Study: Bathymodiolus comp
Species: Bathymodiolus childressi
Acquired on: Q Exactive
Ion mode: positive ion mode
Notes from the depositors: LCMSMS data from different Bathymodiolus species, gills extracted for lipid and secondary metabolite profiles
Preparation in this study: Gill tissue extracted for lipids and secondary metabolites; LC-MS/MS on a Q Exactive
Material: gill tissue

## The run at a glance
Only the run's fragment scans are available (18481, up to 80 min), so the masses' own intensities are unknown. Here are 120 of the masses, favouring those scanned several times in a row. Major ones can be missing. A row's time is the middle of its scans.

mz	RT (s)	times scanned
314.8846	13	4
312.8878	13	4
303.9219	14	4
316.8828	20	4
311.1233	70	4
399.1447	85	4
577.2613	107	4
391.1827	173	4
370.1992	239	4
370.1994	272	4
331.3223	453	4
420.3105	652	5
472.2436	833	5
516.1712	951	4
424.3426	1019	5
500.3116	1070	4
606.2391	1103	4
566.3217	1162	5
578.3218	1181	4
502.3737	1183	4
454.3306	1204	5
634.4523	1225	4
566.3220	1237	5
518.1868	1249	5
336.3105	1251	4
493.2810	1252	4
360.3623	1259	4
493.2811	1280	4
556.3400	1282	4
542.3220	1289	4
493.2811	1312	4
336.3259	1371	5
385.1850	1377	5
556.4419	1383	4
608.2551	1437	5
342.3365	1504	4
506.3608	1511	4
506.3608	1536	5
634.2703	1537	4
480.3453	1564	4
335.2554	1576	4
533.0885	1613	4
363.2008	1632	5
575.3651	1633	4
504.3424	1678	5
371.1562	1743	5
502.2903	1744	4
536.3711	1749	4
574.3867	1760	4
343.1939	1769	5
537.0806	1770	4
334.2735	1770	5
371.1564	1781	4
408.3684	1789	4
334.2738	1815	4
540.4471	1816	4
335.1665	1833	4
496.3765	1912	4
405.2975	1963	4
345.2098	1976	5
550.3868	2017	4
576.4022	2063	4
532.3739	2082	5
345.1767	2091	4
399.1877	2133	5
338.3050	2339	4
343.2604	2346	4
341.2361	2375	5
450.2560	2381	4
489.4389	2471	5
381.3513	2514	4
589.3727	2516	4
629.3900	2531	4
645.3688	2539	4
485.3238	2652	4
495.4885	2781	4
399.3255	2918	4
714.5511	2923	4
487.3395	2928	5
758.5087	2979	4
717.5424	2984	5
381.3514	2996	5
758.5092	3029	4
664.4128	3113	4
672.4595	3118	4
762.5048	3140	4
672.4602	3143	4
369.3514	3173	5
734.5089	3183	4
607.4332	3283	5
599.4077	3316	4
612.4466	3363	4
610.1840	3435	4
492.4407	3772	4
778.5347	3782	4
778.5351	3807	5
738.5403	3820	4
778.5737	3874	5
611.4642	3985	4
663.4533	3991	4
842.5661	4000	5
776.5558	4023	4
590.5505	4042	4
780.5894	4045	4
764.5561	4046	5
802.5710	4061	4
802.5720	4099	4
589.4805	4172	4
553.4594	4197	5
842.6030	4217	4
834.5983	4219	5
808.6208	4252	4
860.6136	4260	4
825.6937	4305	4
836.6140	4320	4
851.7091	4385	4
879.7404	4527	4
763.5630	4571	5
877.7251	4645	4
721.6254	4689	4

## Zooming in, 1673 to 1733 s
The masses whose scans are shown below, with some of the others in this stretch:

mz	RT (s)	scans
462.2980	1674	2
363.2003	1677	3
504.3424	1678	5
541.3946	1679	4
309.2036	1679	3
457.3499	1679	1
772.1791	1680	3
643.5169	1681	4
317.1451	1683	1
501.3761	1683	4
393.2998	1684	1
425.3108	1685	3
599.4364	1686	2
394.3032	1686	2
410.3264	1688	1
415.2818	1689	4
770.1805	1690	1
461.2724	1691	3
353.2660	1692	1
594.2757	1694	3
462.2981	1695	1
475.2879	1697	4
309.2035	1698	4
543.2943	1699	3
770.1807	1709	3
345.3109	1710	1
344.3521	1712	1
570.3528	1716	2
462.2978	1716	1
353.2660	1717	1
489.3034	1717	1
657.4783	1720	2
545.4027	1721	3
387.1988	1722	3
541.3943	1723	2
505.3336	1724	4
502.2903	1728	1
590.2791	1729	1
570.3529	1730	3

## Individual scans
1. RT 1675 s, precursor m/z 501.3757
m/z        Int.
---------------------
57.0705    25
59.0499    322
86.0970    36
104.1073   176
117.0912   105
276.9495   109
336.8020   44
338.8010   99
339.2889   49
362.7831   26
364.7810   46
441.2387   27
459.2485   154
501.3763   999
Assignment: Low-mass fragments fit 117.0912 C6H13O2+, 104.1073 C5H14NO+, 86.0970 C5H12N+, 57.0705 C4H9+. No confident formula. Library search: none.

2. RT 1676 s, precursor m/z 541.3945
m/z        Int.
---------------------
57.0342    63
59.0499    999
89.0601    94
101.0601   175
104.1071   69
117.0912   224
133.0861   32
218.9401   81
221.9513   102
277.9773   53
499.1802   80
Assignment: Likely PPG (9), CC(O)COC(C)COC(C)COC(C)COC(C)COC(C)COC(C)COC(C)COC(C)CO or a close isomer (C27H56O10, [M+H]+). Class: Organooxygen compounds.
Ranked candidates for C27H56O10 [M+H]+: PPG (9), CC(O)COC(C)COC(C)COC(C)COC(C)COC(C)COC(C)COC(C)COC(C)CO 0.50 | not listed 0.50
Fragment ions: 117.0912: C6H13O2+ | 101.0601: C5H9O2+ | 89.0601: C4H9O2+ | 59.0499: C3H7O+ | 57.0342: C3H5O+

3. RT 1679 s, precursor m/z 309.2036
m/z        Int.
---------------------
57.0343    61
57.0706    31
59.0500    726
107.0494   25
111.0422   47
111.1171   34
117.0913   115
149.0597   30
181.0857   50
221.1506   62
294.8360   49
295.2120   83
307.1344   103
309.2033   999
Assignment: Tentatively 2,2,4-Trimethyl-1,3-pentadienol diisobutyrate, CC(C)C(=O)OCC(C)(C)C(OC(=O)C(C)C)C(C)C (C16H30O4, [M+Na]+).
Ranked candidates for C16H30O4 [M+Na]+: 2,2,4-Trimethyl-1,3-pentadienol diisobutyrate, CC(C)C(=O)OCC(C)(C)C(OC(=O)C(C)C)C(C)C 0.52 | not listed 0.48
Fragment ions: 309.2033: C16H30NaO4+ precursor | 117.0913: C6H13O2+ | 111.1171: C8H15+ | 111.0422: C4H8NaO2+ | 59.0500: C3H7O+ | 57.0706: C4H9+ | 57.0343: C3H5O+

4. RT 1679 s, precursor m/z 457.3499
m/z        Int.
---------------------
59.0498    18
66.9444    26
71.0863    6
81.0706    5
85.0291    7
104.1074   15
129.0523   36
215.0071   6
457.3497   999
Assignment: Low-mass fragments fit 104.1074 C5H14NO+, 85.0291 C4H5O2+, 81.0706 C6H9+, 71.0863 C5H11+, 59.0498 C3H7O+. No confident formula. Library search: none.

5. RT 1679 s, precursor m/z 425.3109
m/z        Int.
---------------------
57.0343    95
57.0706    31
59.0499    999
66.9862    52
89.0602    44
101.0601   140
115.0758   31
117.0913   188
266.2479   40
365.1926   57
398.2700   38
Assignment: Likely PPG (7), CC(O)COC(C)COC(C)COC(C)COC(C)COC(C)COC(C)CO (C21H44O8, [M+H]+). Class: Organooxygen compounds.
Ranked candidates for C21H44O8 [M+H]+: PPG (7), CC(O)COC(C)COC(C)COC(C)COC(C)COC(C)COC(C)CO 0.71 | not listed 0.29
Fragment ions: 117.0913: C6H13O2+ | 101.0601: C5H9O2+ | 89.0602: C4H9O2+ (piece *COC(C)CO) | 59.0499: C3H7O+ | 57.0343: C3H5O+

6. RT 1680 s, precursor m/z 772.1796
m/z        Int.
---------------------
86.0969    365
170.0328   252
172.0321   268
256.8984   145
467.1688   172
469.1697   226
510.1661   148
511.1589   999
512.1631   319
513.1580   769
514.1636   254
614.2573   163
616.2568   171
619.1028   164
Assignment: Low-mass fragments fit 86.0969 C5H12N+. No confident formula. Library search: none.

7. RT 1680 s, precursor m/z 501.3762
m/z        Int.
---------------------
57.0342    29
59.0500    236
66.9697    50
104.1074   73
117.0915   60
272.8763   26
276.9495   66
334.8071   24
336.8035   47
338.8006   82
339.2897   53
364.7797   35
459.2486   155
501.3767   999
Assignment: Tentative composition C26H54NaO7+. This ion alone may not settle the call.

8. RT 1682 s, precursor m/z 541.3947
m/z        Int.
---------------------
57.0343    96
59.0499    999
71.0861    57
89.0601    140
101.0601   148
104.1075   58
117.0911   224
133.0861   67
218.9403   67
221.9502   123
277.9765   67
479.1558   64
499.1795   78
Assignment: Likely PPG (9), CC(O)COC(C)COC(C)COC(C)COC(C)COC(C)COC(C)COC(C)COC(C)CO or a close isomer (C27H56O10, [M+H]+). Class: Organooxygen compounds.
Ranked candidates for C27H56O10 [M+H]+: PPG (9), CC(O)COC(C)COC(C)COC(C)COC(C)COC(C)COC(C)COC(C)COC(C)CO 0.50 | not listed 0.50
Fragment ions: 133.0861: C6H13O3+ | 117.0911: C6H13O2+ | 101.0601: C5H9O2+ | 89.0601: C4H9O2+ | 71.0861: C5H11+ | 59.0499: C3H7O+ | 57.0343: C3H5O+

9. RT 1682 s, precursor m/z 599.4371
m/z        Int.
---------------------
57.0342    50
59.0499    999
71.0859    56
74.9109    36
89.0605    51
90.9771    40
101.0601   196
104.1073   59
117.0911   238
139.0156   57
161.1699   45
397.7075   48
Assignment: Tentatively CC(O)COC(C)COC(C)COC(C)COC(C)COCC(C)OCC(C)OCC(C)OCC(C)OCC(C)O or a related isomer (C30H62O11, [M+H]+). Class: Organooxygen compounds.
Fragment ions: 117.0911: C6H13O2+ | 101.0601: C5H9O2+ | 89.0605: C4H9O2+ | 71.0859: C5H11+ | 59.0499: C3H7O+ | 57.0342: C3H5O+

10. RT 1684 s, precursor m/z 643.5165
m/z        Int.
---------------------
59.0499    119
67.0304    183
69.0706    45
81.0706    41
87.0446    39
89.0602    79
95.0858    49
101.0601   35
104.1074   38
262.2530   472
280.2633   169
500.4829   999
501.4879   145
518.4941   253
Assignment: Tentatively CCCCCCCCCC=CCCC=CC(O)C(COP(=O)(O)CCN)NC(=O)CCCCCCCCCCCCCCC or a related isomer (C36H71N2O5P, [M+H]+). Class: Sphingolipids.
Ranked candidates for C36H71N2O5P [M+H]+: CCCCCCCCCC=CCCC=CC(O)C(COP(=O)(O)CCN)NC(=O)CCCCCCCCCCCCCCC 0.37 | not listed 0.63
Fragment ions: 518.4941: C34H64NO2+ | 500.4829: C34H62NO+ | 262.2530: C18H32N+ | 95.0858: C7H11+ | 81.0706: C6H9+ | 69.0706: C5H9+ | 59.0499: C3H7O+

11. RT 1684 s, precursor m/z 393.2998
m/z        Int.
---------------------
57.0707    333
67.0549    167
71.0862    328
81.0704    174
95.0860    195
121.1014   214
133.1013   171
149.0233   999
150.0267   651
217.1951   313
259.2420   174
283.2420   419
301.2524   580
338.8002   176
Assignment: Ion C24H41O4+, likely [M+H]+ of C24H40O4; structure open.
Fragment ions: 259.2420: C19H31+ | 217.1951: C16H25+ | 149.0233: C8H5O3+ | 133.1013: C10H13+ | 121.1014: C9H13+ | 95.0860: C7H11+ | 81.0704: C6H9+ | 71.0862: C5H11+ | 67.0549: C5H7+ | 57.0707: C4H9+

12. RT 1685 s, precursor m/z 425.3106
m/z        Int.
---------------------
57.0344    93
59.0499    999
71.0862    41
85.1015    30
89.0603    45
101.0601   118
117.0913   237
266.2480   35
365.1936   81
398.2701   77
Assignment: Likely PPG (7), CC(O)COC(C)COC(C)COC(C)COC(C)COC(C)COC(C)CO (C21H44O8, [M+H]+). Class: Organooxygen compounds.
Ranked candidates for C21H44O8 [M+H]+: PPG (7), CC(O)COC(C)COC(C)COC(C)COC(C)COC(C)COC(C)CO 0.71 | not listed 0.29
Fragment ions: 117.0913: C6H13O2+ | 101.0601: C5H9O2+ | 89.0603: C4H9O2+ (piece *COC(C)CO) | 71.0862: C5H11+ | 59.0499: C3H7O+ | 57.0344: C3H5O+

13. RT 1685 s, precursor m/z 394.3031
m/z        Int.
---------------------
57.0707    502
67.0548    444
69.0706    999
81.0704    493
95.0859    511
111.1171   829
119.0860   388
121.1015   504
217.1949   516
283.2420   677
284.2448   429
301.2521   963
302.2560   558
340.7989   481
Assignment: Ion C24H41O4+, likely [M+H]+ of C24H40O4; structure open. The selected precursor is its M+1 isotope peak.

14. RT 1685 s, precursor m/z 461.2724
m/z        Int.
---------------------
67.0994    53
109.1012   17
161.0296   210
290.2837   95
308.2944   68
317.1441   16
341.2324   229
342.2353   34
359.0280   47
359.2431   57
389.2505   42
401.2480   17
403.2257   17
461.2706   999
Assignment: Low-mass fragments fit 109.1012 C8H13+. No confident formula. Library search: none.

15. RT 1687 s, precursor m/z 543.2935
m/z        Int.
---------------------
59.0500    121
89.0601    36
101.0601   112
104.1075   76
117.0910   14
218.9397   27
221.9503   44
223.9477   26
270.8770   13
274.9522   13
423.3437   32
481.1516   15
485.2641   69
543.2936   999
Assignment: Low-mass fragments fit 117.0910 C6H13O2+, 104.1075 C5H14NO+, 101.0601 C5H9O2+, 89.0601 C4H9O2+. No confident formula. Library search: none.

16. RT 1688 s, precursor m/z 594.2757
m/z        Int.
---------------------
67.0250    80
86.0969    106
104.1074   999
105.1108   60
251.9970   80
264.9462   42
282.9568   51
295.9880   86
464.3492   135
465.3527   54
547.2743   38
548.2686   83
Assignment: Low-mass fragments fit 104.1074 C5H14NO+, 86.0969 C5H12N+. No confident formula. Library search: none.

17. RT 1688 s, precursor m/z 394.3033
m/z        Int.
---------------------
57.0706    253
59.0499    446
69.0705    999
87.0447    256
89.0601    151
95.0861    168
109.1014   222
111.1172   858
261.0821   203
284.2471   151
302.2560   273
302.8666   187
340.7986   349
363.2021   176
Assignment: Tentative composition C24H41O4+. The selected precursor is its M+1 isotope peak.

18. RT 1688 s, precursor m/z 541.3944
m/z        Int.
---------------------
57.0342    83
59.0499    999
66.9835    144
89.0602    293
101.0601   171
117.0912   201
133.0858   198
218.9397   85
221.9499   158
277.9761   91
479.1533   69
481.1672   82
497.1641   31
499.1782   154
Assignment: Likely PPG (9), CC(O)COC(C)COC(C)COC(C)COC(C)COC(C)COC(C)COC(C)COC(C)CO or a close isomer (C27H56O10, [M+H]+). Class: Organooxygen compounds.
Ranked candidates for C27H56O10 [M+H]+: PPG (9), CC(O)COC(C)COC(C)COC(C)COC(C)COC(C)COC(C)COC(C)COC(C)CO 0.49 | not listed 0.51
Fragment ions: 133.0858: C6H13O3+ | 117.0912: C6H13O2+ | 101.0601: C5H9O2+ | 89.0602: C4H9O2+ | 59.0499: C3H7O+ | 57.0342: C3H5O+

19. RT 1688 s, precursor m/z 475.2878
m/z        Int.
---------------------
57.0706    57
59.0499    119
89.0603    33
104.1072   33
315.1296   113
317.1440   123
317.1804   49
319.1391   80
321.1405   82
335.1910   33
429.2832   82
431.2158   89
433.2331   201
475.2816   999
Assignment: Losses from the precursor: CH2O2 to 429.2832. Low-mass fragments fit 104.1072 C5H14NO+, 89.0603 C4H9O2+, 57.0706 C4H9+. No confident formula. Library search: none.

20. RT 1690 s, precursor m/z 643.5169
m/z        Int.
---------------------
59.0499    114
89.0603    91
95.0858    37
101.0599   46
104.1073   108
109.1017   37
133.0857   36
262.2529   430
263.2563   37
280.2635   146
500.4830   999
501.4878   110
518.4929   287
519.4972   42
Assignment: Tentatively CCCCCCCCCC=CCCC=CC(O)C(COP(=O)(O)CCN)NC(=O)CCCCCCCCCCCCCCC or a related isomer (C36H71N2O5P, [M+H]+). Class: Sphingolipids.
Ranked candidates for C36H71N2O5P [M+H]+: CCCCCCCCCC=CCCC=CC(O)C(COP(=O)(O)CCN)NC(=O)CCCCCCCCCCCCCCC 0.37 | not listed 0.63
Fragment ions: 500.4830: C34H62NO+ | 262.2529: C18H32N+ | 104.1073: C5H14NO+ | 101.0599: C5H9O2+ | 59.0499: C3H7O+

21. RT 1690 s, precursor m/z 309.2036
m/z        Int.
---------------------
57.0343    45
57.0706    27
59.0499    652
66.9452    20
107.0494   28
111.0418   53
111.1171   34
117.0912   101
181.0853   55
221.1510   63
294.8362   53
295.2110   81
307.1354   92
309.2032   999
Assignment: Tentatively 2,2,4-Trimethyl-1,3-pentadienol diisobutyrate, CC(C)C(=O)OCC(C)(C)C(OC(=O)C(C)C)C(C)C (C16H30O4, [M+Na]+).
Ranked candidates for C16H30O4 [M+Na]+: 2,2,4-Trimethyl-1,3-pentadienol diisobutyrate, CC(C)C(=O)OCC(C)(C)C(OC(=O)C(C)C)C(C)C 0.52 | not listed 0.48
Fragment ions: 309.2032: C16H30NaO4+ precursor | 117.0912: C6H13O2+ | 111.1171: C8H15+ | 111.0418: C4H8NaO2+ | 107.0494: C7H7O+ | 59.0499: C3H7O+ | 57.0706: C4H9+ | 57.0343: C3H5O+

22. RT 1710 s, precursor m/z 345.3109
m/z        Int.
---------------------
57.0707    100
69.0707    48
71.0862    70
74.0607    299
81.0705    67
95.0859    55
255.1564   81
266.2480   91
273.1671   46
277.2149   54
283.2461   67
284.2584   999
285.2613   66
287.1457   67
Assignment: Low-mass fragments fit 95.0859 C7H11+, 81.0705 C6H9+, 74.0607 C3H8NO+, 71.0862 C5H11+. No confident formula. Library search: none.

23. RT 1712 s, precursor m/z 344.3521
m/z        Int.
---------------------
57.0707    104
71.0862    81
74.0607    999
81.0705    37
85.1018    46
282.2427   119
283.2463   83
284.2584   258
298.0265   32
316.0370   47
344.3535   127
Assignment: Tentative composition C21H46NO2+.
Fragment ions: 344.3535: C21H46NO2+ precursor | 85.1018: C6H13+ | 74.0607: C3H8NO+ | 71.0862: C5H11+ | 57.0707: C4H9+

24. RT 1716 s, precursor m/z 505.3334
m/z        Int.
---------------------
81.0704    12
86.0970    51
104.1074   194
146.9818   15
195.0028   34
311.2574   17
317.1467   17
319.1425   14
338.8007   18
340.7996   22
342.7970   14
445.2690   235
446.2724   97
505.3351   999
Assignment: Low-mass fragments fit 104.1074 C5H14NO+, 86.0970 C5H12N+, 81.0704 C6H9+. No confident formula. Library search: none.

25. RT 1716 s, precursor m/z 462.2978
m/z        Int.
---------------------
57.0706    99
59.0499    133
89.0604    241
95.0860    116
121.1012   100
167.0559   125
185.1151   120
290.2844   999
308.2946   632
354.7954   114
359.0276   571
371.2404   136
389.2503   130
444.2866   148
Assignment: Tentative composition C23H45NO6P+.

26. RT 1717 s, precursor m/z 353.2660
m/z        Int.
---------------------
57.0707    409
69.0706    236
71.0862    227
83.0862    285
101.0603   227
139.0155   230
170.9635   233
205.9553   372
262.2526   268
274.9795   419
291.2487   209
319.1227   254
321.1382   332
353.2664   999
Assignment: Low-mass fragments fit 101.0603 C5H9O2+, 83.0862 C6H11+, 71.0862 C5H11+, 69.0706 C5H9+. No confident formula. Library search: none.

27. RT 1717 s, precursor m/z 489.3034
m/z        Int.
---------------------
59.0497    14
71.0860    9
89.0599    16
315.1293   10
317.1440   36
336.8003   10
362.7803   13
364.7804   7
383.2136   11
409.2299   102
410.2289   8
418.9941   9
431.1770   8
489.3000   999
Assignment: Low-mass fragments fit 89.0599 C4H9O2+, 71.0860 C5H11+, 59.0497 C3H7O+. No confident formula. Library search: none.

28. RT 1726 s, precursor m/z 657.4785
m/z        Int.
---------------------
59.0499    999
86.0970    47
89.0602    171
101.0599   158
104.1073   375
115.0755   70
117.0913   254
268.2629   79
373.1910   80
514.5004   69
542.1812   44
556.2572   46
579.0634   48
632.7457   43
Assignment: Likely PPG (11), CC(O)COC(C)COC(C)COC(C)COC(C)COC(C)COC(C)COC(C)COC(C)COC(C)COC(C)CO or a close isomer (C33H68O12, [M+H]+).
Ranked candidates for C33H68O12 [M+H]+: PPG (11), CC(O)COC(C)COC(C)COC(C)COC(C)COC(C)COC(C)COC(C)COC(C)COC(C)COC(C)CO 0.38 | not listed 0.62
Fragment ions: 117.0913: C6H13O2+ | 115.0755: C6H11O2+ | 101.0599: C5H9O2+ | 89.0602: C4H9O2+ | 59.0499: C3H7O+

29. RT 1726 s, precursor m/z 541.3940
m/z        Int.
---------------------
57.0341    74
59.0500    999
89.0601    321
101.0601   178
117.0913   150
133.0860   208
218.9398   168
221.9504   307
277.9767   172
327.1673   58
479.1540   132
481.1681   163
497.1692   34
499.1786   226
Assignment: Likely PPG (9), CC(O)COC(C)COC(C)COC(C)COC(C)COC(C)COC(C)COC(C)COC(C)CO or a close isomer (C27H56O10, [M+H]+). Class: Organooxygen compounds.
Ranked candidates for C27H56O10 [M+H]+: PPG (9), CC(O)COC(C)COC(C)COC(C)COC(C)COC(C)COC(C)COC(C)COC(C)CO 0.49 | not listed 0.51
Fragment ions: 327.1673: C13H27O9+ | 133.0860: C6H13O3+ | 117.0913: C6H13O2+ | 101.0601: C5H9O2+ | 89.0601: C4H9O2+ | 59.0500: C3H7O+ | 57.0341: C3H5O+

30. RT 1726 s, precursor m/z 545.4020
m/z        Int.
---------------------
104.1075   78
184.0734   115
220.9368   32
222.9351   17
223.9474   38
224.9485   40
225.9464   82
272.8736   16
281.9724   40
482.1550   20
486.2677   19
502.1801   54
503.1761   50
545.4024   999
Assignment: Low-mass fragments fit 104.1075 C5H14NO+. No confident formula. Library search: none.

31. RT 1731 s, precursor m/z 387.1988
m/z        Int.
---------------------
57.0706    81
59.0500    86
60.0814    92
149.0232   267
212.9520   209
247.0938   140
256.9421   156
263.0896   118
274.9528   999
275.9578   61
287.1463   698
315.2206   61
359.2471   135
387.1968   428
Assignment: Low-mass fragments fit 60.0814 C3H10N+, 57.0706 C4H9+. No confident formula. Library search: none.

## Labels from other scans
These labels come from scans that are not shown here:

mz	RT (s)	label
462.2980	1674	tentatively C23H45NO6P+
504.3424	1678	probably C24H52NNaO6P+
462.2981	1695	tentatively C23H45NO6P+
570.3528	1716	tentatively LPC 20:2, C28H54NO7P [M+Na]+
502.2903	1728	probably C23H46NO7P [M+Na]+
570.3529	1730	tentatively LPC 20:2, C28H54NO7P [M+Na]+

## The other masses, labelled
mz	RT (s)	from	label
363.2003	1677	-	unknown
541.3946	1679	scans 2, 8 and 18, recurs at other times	likely PPG (9) or an isomer, C27H56O10 [M+H]+, usually a lab contaminant (perhaps background, or a peak's tail)
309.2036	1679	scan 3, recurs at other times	tentatively 2,2,4-Trimethyl-1,3-pentadienol diisobutyrate, C16H30O4 [M+Na]+, usually a lab contaminant (perhaps background, or a peak's tail)
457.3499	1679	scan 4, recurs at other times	unknown (perhaps background, or a peak's tail)
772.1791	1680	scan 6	unknown
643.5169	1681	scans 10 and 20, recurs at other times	tentatively CCCCCCCCCC=CCCC=CC(O)C(COP(=O)(O)CCN)NC(=O)CCCCCCCCCCCCCCC or an isomer, C36H71N2O5P [M+H]+ (perhaps background, or a peak's tail)
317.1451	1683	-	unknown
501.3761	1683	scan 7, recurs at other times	tentatively C26H54NaO7+ (perhaps background, or a peak's tail)
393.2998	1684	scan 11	probably C24H40O4 [M+H]+
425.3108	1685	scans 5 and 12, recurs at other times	likely PPG (7), C21H44O8 [M+H]+, usually a lab contaminant (perhaps background, or a peak's tail)
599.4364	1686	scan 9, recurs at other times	tentatively CC(O)COC(C)COC(C)COC(C)COC(C)COCC(C)OCC(C)OCC(C)OCC(C)OCC(C)O or an isomer, C30H62O11 [M+H]+, usually a lab contaminant (perhaps background, or a peak's tail)
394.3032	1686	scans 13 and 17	perhaps an isotope peak of C24H41O4+
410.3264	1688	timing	probably [M+NH4]+ of the molecule that gives 393.2998 (C24H40O4)
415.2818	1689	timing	probably [M+Na]+ of the molecule that gives 393.2998 (C24H40O4)
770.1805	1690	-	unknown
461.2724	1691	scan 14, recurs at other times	unknown (perhaps background, or a peak's tail)
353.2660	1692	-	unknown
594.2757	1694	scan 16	unknown
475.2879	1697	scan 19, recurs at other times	unknown (perhaps background, or a peak's tail)
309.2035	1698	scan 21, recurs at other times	tentatively 2,2,4-Trimethyl-1,3-pentadienol diisobutyrate, C16H30O4 [M+Na]+, usually a lab contaminant (perhaps background, or a peak's tail)
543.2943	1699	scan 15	unknown
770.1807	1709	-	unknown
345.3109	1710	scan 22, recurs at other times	unknown (perhaps background, or a peak's tail)
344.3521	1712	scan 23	tentatively C21H46NO2+
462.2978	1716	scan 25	tentatively C23H45NO6P+
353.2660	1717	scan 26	unknown
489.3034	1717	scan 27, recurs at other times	unknown (perhaps background, or a peak's tail)
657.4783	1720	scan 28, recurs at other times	likely PPG (11) or an isomer, C33H68O12 [M+H]+, usually a lab contaminant (perhaps background, or a peak's tail)
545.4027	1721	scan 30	unknown
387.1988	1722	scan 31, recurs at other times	unknown (perhaps background, or a peak's tail)
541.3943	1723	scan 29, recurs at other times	likely PPG (9) or an isomer, C27H56O10 [M+H]+, usually a lab contaminant (perhaps background, or a peak's tail)
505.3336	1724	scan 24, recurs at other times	unknown (perhaps background, or a peak's tail)
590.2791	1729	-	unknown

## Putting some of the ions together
- At 1684 s, 3 masses probably come from one molecule, C24H40O4: 393.2998 [M+H]+, 415.2818 [M+Na]+ and 410.3264 [M+NH4]+.